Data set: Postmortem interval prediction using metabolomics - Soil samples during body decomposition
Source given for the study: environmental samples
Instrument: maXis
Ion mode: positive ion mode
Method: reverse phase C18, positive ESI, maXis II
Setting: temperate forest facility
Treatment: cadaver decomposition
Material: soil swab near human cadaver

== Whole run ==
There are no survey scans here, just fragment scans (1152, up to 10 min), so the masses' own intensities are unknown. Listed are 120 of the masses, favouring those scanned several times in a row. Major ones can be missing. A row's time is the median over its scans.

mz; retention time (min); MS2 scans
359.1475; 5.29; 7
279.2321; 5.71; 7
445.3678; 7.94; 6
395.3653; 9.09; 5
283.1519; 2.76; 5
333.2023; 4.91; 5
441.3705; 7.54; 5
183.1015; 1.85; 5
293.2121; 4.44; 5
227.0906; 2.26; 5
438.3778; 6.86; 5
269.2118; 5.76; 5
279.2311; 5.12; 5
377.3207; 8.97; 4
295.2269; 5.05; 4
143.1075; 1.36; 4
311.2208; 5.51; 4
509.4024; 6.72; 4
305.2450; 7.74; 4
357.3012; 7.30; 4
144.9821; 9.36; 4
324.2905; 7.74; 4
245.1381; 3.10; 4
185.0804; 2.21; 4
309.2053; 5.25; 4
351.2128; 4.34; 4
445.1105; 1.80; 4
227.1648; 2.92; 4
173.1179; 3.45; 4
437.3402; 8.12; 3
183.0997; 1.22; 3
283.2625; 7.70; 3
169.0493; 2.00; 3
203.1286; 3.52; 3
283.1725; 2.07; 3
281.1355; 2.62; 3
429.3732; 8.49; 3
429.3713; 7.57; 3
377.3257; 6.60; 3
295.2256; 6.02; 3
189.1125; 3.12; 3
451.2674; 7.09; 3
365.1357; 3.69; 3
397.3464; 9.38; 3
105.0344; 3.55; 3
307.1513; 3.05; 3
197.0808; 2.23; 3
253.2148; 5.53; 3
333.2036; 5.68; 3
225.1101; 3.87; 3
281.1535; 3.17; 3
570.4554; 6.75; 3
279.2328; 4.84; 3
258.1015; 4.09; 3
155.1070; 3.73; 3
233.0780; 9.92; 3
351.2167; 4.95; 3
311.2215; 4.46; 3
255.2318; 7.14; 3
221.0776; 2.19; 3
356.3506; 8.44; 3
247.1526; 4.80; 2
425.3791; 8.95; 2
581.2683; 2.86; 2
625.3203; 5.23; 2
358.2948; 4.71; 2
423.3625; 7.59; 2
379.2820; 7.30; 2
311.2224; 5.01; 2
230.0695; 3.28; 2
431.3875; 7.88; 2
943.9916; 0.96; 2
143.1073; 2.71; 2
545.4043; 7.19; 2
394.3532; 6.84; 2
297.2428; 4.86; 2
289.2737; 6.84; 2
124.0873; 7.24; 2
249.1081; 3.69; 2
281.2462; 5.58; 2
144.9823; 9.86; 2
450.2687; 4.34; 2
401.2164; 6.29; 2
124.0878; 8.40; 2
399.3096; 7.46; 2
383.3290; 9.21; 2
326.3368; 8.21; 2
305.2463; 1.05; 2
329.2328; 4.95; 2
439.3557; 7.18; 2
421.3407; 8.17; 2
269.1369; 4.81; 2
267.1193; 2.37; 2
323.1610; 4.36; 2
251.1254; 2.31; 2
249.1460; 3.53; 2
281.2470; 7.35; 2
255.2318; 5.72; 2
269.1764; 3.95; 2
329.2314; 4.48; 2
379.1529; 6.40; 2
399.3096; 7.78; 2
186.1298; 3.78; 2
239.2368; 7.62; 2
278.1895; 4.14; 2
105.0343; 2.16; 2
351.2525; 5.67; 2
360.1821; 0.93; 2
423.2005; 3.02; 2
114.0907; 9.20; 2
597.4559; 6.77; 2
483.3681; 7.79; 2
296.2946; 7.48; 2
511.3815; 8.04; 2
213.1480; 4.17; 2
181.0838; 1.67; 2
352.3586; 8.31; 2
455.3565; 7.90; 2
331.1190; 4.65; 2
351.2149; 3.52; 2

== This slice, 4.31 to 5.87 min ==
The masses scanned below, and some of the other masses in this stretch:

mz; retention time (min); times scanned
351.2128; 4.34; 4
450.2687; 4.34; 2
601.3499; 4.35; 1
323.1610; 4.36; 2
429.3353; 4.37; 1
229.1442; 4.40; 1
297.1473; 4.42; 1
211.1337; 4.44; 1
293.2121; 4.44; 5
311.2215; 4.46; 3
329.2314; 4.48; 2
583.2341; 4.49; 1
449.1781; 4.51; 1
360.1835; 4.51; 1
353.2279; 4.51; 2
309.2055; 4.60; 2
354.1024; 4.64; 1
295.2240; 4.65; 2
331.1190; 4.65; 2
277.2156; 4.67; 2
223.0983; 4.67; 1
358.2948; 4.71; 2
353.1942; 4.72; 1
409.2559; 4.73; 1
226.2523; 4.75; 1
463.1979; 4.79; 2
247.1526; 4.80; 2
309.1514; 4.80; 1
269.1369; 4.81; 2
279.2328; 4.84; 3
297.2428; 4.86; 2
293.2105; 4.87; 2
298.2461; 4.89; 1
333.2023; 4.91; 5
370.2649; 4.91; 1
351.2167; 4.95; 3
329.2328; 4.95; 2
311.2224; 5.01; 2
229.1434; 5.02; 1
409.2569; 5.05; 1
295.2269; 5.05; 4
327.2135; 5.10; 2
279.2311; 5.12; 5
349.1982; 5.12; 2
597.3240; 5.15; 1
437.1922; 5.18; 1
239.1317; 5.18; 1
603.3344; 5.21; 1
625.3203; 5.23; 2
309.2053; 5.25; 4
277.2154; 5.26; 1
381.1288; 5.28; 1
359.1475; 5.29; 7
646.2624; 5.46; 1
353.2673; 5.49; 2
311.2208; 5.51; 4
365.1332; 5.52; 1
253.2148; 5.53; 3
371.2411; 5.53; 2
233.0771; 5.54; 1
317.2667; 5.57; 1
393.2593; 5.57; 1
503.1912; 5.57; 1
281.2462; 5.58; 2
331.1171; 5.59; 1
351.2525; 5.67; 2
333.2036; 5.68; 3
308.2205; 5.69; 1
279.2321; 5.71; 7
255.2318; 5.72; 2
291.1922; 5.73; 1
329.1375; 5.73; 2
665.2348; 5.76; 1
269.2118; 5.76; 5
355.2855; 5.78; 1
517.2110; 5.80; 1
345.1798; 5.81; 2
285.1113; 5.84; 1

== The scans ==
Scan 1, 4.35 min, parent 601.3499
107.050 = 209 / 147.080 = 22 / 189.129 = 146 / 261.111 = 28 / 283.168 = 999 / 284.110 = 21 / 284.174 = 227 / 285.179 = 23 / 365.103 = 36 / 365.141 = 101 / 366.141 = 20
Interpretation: Best ion formula, uncertain: C38H49O6+. Confidence 0.80.
Peaks:
365.141 = C22H21O5+
283.168 = C19H23O2+
189.129 = C13H17O+
107.050 = C7H7O+

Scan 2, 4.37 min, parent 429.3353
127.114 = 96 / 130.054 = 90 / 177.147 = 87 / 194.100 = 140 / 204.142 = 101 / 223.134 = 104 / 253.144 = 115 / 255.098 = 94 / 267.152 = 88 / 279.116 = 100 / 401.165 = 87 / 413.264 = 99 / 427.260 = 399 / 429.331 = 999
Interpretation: Not annotated.

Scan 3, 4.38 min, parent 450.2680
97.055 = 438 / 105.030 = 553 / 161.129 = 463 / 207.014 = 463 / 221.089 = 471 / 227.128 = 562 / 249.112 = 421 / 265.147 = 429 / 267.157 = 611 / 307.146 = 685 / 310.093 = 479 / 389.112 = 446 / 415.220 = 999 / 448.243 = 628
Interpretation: The ion is C21H40NO9+. This scan alone may not settle the call.

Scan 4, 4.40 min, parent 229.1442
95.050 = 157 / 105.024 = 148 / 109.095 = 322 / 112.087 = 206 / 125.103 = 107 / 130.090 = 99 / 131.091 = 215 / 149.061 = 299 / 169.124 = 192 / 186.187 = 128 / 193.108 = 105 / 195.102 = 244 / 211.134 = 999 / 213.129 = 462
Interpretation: Best ion formula, uncertain: C12H21O4+. This scan alone may not settle the call. Confidence 0.79.
Peaks:
211.134 = C12H19O3+ (H2O lost)
195.102 = C11H15O3+
169.124 = C10H17O2+ (C2H4O2 lost)
149.061 = C9H9O2+
95.050 = C6H7O+

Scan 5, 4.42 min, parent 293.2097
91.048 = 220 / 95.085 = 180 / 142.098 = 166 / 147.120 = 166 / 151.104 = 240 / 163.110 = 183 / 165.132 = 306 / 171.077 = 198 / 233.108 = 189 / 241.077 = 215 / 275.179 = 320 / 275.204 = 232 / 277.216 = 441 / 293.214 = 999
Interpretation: The ion is C18H29O3+. This scan alone may not settle the call. Much of the strong signal is not assigned to this ion.

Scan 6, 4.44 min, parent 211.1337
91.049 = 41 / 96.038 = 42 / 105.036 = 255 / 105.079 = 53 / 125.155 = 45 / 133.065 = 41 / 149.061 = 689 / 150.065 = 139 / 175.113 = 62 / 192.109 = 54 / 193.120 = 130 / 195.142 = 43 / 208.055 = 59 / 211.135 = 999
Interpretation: C12H19O3+; most likely C12H18O3 as [M+H]+. No structure assigned. This scan alone may not settle the call. Confidence 0.79.
Peaks:
211.135 = precursor
193.120 = C12H17O2+ (H2O lost)
175.113 = C12H15O+ (2 H2O lost)
149.061 = C9H9O2+
133.065 = C9H9O+

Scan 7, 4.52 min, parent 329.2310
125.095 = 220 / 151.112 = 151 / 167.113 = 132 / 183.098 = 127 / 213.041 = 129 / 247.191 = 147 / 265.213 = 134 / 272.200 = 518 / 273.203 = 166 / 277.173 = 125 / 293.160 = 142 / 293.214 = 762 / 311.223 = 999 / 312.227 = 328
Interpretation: Best ion formula, uncertain: C18H33O5+.

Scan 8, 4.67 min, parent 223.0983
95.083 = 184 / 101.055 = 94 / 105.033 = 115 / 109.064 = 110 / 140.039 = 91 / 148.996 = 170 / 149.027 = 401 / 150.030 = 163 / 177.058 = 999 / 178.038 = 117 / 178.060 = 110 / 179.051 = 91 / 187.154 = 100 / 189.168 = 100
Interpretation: Best ion formula, uncertain: C12H15O4+. This scan alone may not settle the call. Much of the strong signal is not assigned to this ion.

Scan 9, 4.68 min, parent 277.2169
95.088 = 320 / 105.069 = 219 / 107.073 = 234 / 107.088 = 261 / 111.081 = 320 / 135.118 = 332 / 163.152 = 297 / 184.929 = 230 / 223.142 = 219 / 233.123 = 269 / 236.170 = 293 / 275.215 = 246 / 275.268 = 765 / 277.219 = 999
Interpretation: Best ion formula, uncertain: C18H29O2+. This scan alone may not settle the call. Much of the strong signal is not assigned to this ion.

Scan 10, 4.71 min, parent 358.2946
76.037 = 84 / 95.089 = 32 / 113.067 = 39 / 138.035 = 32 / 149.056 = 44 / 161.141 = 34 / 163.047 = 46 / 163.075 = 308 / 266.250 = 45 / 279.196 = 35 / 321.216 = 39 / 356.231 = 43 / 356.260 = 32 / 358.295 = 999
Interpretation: Tentative formulas, best first: C20H40NO4+ 0.22. Small ions: 161.141 C6H17N4O+.

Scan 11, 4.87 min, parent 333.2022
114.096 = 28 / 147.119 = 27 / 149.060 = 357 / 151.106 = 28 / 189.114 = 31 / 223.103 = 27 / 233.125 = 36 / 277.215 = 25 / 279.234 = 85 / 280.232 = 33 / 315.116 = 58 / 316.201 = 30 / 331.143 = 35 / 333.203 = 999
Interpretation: Best ion formula, uncertain: C20H29O4+. This scan alone may not settle the call. Confidence 0.78.
Peaks:
333.203 = precursor
277.215 = C18H29O2+ (C2O2 lost)
189.114 = C9H17O4+
149.060 = C9H9O2+

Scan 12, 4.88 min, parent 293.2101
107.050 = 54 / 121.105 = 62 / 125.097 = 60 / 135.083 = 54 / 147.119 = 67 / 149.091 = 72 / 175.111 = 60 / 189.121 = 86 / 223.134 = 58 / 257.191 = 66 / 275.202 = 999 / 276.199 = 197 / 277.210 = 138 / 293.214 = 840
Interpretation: C18H29O3+; most likely C18H28O3 as [M+H]+. No structure assigned. Confidence 0.76.
Peaks:
293.214 = precursor
275.202 = C18H27O2+ (H2O lost)
257.191 = C18H25O+ (2 H2O lost)
223.134 = C13H19O3+ (C5H10 lost)
175.111 = C12H15O+
125.097 = C8H13O+
107.050 = C7H7O+

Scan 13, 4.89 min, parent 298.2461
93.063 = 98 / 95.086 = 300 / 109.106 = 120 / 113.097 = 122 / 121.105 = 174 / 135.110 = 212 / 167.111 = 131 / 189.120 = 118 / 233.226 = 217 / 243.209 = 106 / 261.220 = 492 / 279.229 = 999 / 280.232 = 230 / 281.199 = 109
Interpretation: Best ion formula, uncertain: C18H33O3+. The selected precursor is its M+1 isotope peak. Confidence 0.75.

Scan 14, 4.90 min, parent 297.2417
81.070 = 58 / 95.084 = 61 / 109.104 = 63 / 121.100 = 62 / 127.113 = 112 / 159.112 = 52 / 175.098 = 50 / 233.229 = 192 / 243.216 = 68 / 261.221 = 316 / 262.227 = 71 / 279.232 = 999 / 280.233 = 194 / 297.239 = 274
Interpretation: C18H33O3+; most likely C18H32O3 as [M+H]+. No structure assigned. Confidence 0.90.
Peaks:
297.239 = precursor
279.232 = C18H31O2+ (H2O lost)
261.221 = C18H29O+ (2 H2O lost)
233.229 = C17H29+ (CH2O2 + H2O lost)
127.113 = C8H15O+
121.100 = C9H13+
95.084 = C7H11+
81.070 = C6H9+

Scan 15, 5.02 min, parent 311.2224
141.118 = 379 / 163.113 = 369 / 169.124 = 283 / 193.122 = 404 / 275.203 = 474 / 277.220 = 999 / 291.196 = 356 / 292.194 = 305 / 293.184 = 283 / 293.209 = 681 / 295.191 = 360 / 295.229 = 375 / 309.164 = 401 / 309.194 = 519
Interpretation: Best ion formula, uncertain: C18H31O4+. This scan alone may not settle the call. Much of the strong signal is not assigned to this ion.

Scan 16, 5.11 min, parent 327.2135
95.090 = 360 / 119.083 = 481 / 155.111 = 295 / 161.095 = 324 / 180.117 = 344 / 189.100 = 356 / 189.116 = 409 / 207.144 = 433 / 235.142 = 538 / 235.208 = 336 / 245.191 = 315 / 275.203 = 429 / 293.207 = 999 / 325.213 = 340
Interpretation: Best ion formula, uncertain: C18H31O5+. This scan alone may not settle the call. Much of the strong signal is not assigned to this ion.

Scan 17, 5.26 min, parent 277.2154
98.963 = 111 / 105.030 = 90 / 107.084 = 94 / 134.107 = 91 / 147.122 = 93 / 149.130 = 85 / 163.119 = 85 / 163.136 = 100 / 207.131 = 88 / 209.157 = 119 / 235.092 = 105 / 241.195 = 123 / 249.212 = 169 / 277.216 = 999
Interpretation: Best ion formula, uncertain: C18H29O2+. This scan alone may not settle the call.

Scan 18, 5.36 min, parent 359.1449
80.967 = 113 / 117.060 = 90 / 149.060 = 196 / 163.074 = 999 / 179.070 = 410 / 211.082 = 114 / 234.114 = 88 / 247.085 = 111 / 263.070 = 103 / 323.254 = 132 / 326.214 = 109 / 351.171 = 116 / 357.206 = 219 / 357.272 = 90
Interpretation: C20H23O6+; most likely C20H22O6 as [M+H]+. No structure assigned. This scan alone may not settle the call. Confidence 0.74.
Peaks:
263.070 = C17H11O3+
179.070 = C10H11O3+
163.074 = C10H11O2+
149.060 = C9H9O2+

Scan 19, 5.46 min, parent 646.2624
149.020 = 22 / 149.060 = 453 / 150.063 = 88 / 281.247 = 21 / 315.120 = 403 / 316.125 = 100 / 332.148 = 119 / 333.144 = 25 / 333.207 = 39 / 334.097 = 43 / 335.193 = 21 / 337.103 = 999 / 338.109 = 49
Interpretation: Tentatively Diethylene glycol dibenzoate, O=C(OCCOCCOC(=O)c1ccccc1)c1ccccc1 (C18H18O5, [2M+NH4]+). Another ion of the same compound would help confirm this. Confidence 0.64.
Peaks:
332.148 = C18H22NO5+
149.060 = C9H9O2+

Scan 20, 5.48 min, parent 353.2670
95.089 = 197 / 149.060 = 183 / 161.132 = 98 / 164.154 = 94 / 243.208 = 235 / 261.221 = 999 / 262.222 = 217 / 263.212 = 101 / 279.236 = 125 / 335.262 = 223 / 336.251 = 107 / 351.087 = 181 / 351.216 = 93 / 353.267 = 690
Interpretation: C21H37O4+; most likely C21H36O4 as [M+H]+. No structure assigned. Confidence 0.73.
Peaks:
353.267 = precursor
261.221 = C18H29O+ (C3H8O3 lost)
243.208 = C18H27+
161.132 = C12H17+
149.060 = C9H9O2+

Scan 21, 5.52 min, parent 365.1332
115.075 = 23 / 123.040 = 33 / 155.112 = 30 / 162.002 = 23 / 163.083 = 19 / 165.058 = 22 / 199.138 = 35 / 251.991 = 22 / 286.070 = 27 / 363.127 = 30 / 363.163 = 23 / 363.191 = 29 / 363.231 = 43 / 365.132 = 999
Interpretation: The ion is C20H22NaO5+. Another ion of the same compound would help confirm this.

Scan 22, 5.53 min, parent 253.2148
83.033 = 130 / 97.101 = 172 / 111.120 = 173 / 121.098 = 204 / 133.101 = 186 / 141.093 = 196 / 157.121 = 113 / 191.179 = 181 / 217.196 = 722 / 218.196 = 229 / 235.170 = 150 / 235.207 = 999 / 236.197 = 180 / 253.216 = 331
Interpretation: The ion is C16H29O2+. Confidence 0.97.
Peaks:
253.216 = precursor
235.207 = C16H27O+ (H2O lost)
217.196 = C16H25+ (2 H2O lost)
191.179 = C14H23+ (C2H6O2 lost)
157.121 = C9H17O2+ (C7H12 lost)
141.093 = C8H13O2+
133.101 = C10H13+
97.101 = C7H13+

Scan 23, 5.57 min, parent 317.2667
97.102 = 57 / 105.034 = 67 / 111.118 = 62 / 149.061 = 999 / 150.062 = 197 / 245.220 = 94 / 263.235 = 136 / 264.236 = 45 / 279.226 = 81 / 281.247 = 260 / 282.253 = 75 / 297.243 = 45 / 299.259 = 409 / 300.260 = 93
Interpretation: C18H37O4+; most likely C18H36O4 as [M+H]+. No structure assigned.

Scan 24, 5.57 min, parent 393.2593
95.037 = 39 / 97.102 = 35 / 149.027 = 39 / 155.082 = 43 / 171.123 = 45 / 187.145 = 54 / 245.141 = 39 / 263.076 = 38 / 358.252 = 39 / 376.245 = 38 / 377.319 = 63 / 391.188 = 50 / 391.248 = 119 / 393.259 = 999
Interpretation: Small ions: 97.102 C7H13+.

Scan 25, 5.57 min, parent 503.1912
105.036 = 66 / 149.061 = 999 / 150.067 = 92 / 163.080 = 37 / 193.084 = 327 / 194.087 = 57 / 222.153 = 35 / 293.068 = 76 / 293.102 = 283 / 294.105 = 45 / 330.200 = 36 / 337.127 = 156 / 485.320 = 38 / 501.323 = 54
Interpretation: C26H31O10+; most likely C26H30O10 as [M+H]+. No structure assigned. Confidence 0.94.
Peaks:
337.127 = C17H21O7+
293.102 = C15H17O6+
293.068 = C14H13O7+
193.084 = C11H13O3+
149.061 = C9H9O2+
Candidates for C26H30O10 [M+H]+, with the chance of each:
O=C(CCC(=O)OCCOCCOC(=O)c1ccccc1)OCCOCCOC(=O)c1ccccc1 (in silico) (22%)
not listed (78%)

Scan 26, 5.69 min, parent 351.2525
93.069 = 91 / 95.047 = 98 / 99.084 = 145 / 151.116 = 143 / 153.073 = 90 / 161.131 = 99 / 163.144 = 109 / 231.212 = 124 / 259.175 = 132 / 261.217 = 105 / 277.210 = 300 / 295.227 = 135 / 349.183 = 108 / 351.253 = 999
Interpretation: Best ion formula, uncertain: C21H35O4+. This scan alone may not settle the call.

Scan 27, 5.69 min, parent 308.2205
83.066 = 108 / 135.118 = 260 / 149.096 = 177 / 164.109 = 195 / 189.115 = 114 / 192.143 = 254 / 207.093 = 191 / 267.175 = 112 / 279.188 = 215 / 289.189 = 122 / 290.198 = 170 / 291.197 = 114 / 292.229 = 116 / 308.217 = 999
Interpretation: Small ions: 135.118 C10H15+.

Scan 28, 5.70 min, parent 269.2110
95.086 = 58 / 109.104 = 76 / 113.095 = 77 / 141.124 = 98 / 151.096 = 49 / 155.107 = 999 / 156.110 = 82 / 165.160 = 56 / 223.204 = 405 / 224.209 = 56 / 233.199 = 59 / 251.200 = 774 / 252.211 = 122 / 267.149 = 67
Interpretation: The ion is C16H29O3+. Confidence 0.95.
Peaks:
251.200 = C16H27O2+ (H2O lost)
223.204 = C15H27O+ (CH2O2 lost)
155.107 = C9H15O2+
113.095 = C7H13O+
95.086 = C7H11+

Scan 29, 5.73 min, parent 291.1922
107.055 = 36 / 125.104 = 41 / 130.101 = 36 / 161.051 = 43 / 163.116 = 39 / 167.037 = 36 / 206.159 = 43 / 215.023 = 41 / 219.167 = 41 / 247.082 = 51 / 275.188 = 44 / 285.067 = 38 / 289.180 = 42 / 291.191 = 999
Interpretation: Best ion formula, uncertain: C16H28NaO3+. Another ion of the same compound would help confirm this.

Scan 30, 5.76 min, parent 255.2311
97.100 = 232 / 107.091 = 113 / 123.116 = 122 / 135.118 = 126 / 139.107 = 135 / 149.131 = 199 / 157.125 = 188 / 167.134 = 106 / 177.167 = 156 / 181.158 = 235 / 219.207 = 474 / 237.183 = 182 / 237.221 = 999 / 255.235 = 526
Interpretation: The ion is C16H31O2+. Confidence 0.99.
Peaks:
255.235 = precursor
237.221 = C16H29O+ (H2O lost)
181.158 = C12H21O+ (C4H10O lost)
135.118 = C10H15+
123.116 = C9H15+
97.100 = C7H13+

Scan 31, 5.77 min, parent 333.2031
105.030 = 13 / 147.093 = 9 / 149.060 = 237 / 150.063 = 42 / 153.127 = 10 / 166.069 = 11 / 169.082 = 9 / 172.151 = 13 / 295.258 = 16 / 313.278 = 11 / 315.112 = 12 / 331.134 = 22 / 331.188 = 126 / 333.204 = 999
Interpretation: Best ion formula, uncertain: C20H29O4+. This scan alone may not settle the call. Confidence 0.69.
Peaks:
333.204 = precursor
153.127 = C10H17O+
149.060 = C9H9O2+

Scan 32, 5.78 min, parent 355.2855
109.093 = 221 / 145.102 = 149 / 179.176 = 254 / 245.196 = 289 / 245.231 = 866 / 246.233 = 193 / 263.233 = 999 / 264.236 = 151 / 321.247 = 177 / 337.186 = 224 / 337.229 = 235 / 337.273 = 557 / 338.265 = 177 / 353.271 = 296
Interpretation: The ion is C21H39O4+. This scan alone may not settle the call. Much of the strong signal is not assigned to this ion.

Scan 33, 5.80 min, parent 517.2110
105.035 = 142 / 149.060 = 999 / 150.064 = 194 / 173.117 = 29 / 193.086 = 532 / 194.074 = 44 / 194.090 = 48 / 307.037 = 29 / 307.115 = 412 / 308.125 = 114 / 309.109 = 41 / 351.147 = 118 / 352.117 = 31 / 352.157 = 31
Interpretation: Best ion formula, uncertain: C27H33O10+. This scan alone may not settle the call. Confidence 0.75.
Peaks:
351.147 = C18H23O7+
309.109 = C19H17O4+
307.115 = C16H19O6+
193.086 = C11H13O3+
149.060 = C9H9O2+
105.035 = C7H5O+
Candidates for C27H32O10 [M+H]+, with the chance of each:
O=C(CCCC(=O)OCCOCCOC(=O)c1ccccc1)OCCOCCOC(=O)c1ccccc1 (in silico) (10%)
not listed (90%)

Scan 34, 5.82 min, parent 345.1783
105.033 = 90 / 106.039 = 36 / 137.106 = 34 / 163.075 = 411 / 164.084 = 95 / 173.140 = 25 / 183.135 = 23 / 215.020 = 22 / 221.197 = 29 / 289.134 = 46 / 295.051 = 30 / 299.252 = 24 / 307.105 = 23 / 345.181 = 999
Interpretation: Best ion formula, uncertain: C19H25N2O4+. This scan alone may not settle the call. Confidence 0.79.
Peaks:
345.181 = precursor
163.075 = C10H11O2+
137.106 = C8H13N2+
105.033 = C7H5O+

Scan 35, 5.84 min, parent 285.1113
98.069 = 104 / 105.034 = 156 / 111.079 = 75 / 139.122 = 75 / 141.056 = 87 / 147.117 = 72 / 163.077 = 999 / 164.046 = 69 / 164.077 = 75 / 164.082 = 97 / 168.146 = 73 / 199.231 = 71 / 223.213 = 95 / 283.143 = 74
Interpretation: C17H17O4+; most likely C17H16O4 as [M+H]+. No structure assigned. Confidence 0.85.
Peaks:
163.077 = C10H11O2+
141.056 = C7H9O3+
111.079 = C7H11O+
105.034 = C7H5O+
Candidates for C17H16O4 [M+H]+, with the chance of each:
CC(COC(=O)c1ccccc1)OC(=O)c1ccccc1 (50%)
3-benzoyloxypropyl benzoate, O=C(OCCCOC(=O)c1ccccc1)c1ccccc1 (7%)
not listed (43%)

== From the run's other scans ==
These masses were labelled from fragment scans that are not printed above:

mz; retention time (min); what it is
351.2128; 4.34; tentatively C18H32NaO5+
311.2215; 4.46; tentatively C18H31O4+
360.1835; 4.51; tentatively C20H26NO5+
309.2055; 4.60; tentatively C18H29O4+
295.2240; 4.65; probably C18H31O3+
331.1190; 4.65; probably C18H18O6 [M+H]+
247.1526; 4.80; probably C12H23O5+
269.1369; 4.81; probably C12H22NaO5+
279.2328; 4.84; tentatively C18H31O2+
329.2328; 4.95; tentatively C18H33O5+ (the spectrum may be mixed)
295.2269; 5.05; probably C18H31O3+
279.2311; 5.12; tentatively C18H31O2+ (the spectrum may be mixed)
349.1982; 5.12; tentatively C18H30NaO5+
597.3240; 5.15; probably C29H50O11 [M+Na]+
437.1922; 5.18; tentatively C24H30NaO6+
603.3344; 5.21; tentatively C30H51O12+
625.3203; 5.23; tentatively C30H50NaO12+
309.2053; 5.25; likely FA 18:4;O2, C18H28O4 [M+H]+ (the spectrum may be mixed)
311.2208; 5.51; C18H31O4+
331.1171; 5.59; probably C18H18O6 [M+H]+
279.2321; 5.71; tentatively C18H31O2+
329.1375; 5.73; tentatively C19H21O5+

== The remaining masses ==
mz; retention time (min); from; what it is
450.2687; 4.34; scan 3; probably C21H40NO9+
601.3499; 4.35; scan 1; tentatively C38H49O6+
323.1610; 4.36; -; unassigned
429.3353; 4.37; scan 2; unassigned
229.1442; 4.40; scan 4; tentatively C12H21O4+
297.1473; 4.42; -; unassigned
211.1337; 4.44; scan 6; probably C12H18O3 [M+H]+
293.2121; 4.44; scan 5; probably C18H29O3+ (the spectrum may be mixed)
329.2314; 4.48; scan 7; tentatively C18H33O5+
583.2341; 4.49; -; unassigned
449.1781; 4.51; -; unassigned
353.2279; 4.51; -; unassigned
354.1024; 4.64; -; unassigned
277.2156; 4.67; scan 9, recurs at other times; tentatively C18H29O2+ (the spectrum may be mixed) (perhaps background, or a peak's tail)
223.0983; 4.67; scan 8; tentatively C12H15O4+ (the spectrum may be mixed)
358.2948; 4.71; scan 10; unassigned
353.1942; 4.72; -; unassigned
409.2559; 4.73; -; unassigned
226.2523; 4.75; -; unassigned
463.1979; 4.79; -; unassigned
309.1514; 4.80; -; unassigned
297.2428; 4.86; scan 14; probably C18H32O3 [M+H]+
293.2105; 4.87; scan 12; probably C18H28O3 [M+H]+
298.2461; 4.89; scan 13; perhaps an isotope peak of C18H33O3+
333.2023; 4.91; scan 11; tentatively C20H29O4+
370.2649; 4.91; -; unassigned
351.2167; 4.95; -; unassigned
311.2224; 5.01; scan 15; tentatively C18H31O4+ (the spectrum may be mixed)
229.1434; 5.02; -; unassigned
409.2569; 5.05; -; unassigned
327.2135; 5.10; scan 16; tentatively C18H31O5+ (the spectrum may be mixed)
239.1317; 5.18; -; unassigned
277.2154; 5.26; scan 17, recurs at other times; tentatively C18H29O2+ (perhaps background, or a peak's tail)
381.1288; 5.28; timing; probably [M+Na]+ of the molecule that gives 359.1475 (C20H22O6)
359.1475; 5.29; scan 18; probably C20H22O6 [M+H]+
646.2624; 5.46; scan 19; tentatively Diethylene glycol dibenzoate, C18H18O5 [2M+NH4]+, usually a lab contaminant
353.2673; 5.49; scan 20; probably C21H36O4 [M+H]+
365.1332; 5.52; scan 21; probably C20H22NaO5+
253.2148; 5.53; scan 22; C16H29O2+
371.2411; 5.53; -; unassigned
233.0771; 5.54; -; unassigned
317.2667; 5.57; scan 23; probably C18H36O4 [M+H]+
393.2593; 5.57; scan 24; unassigned
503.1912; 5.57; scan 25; probably C26H30O10 [M+H]+
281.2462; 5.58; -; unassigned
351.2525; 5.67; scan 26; tentatively C21H35O4+
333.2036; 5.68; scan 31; tentatively C20H29O4+
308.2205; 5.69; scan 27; unassigned
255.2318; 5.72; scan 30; C16H31O2+
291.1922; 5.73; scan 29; tentatively C16H28NaO3+
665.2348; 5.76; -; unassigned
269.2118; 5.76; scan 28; C16H29O3+
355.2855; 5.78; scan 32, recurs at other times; probably C21H39O4+ (the spectrum may be mixed) (perhaps background, or a peak's tail)
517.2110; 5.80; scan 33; tentatively C27H33O10+
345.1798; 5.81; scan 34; tentatively C19H25N2O4+
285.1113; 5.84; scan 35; probably C17H16O4 [M+H]+

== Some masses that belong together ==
- At 5.29 min, 2 masses probably come from one molecule, C20H22O6: 359.1475 [M+H]+ and 381.1288 [M+Na]+.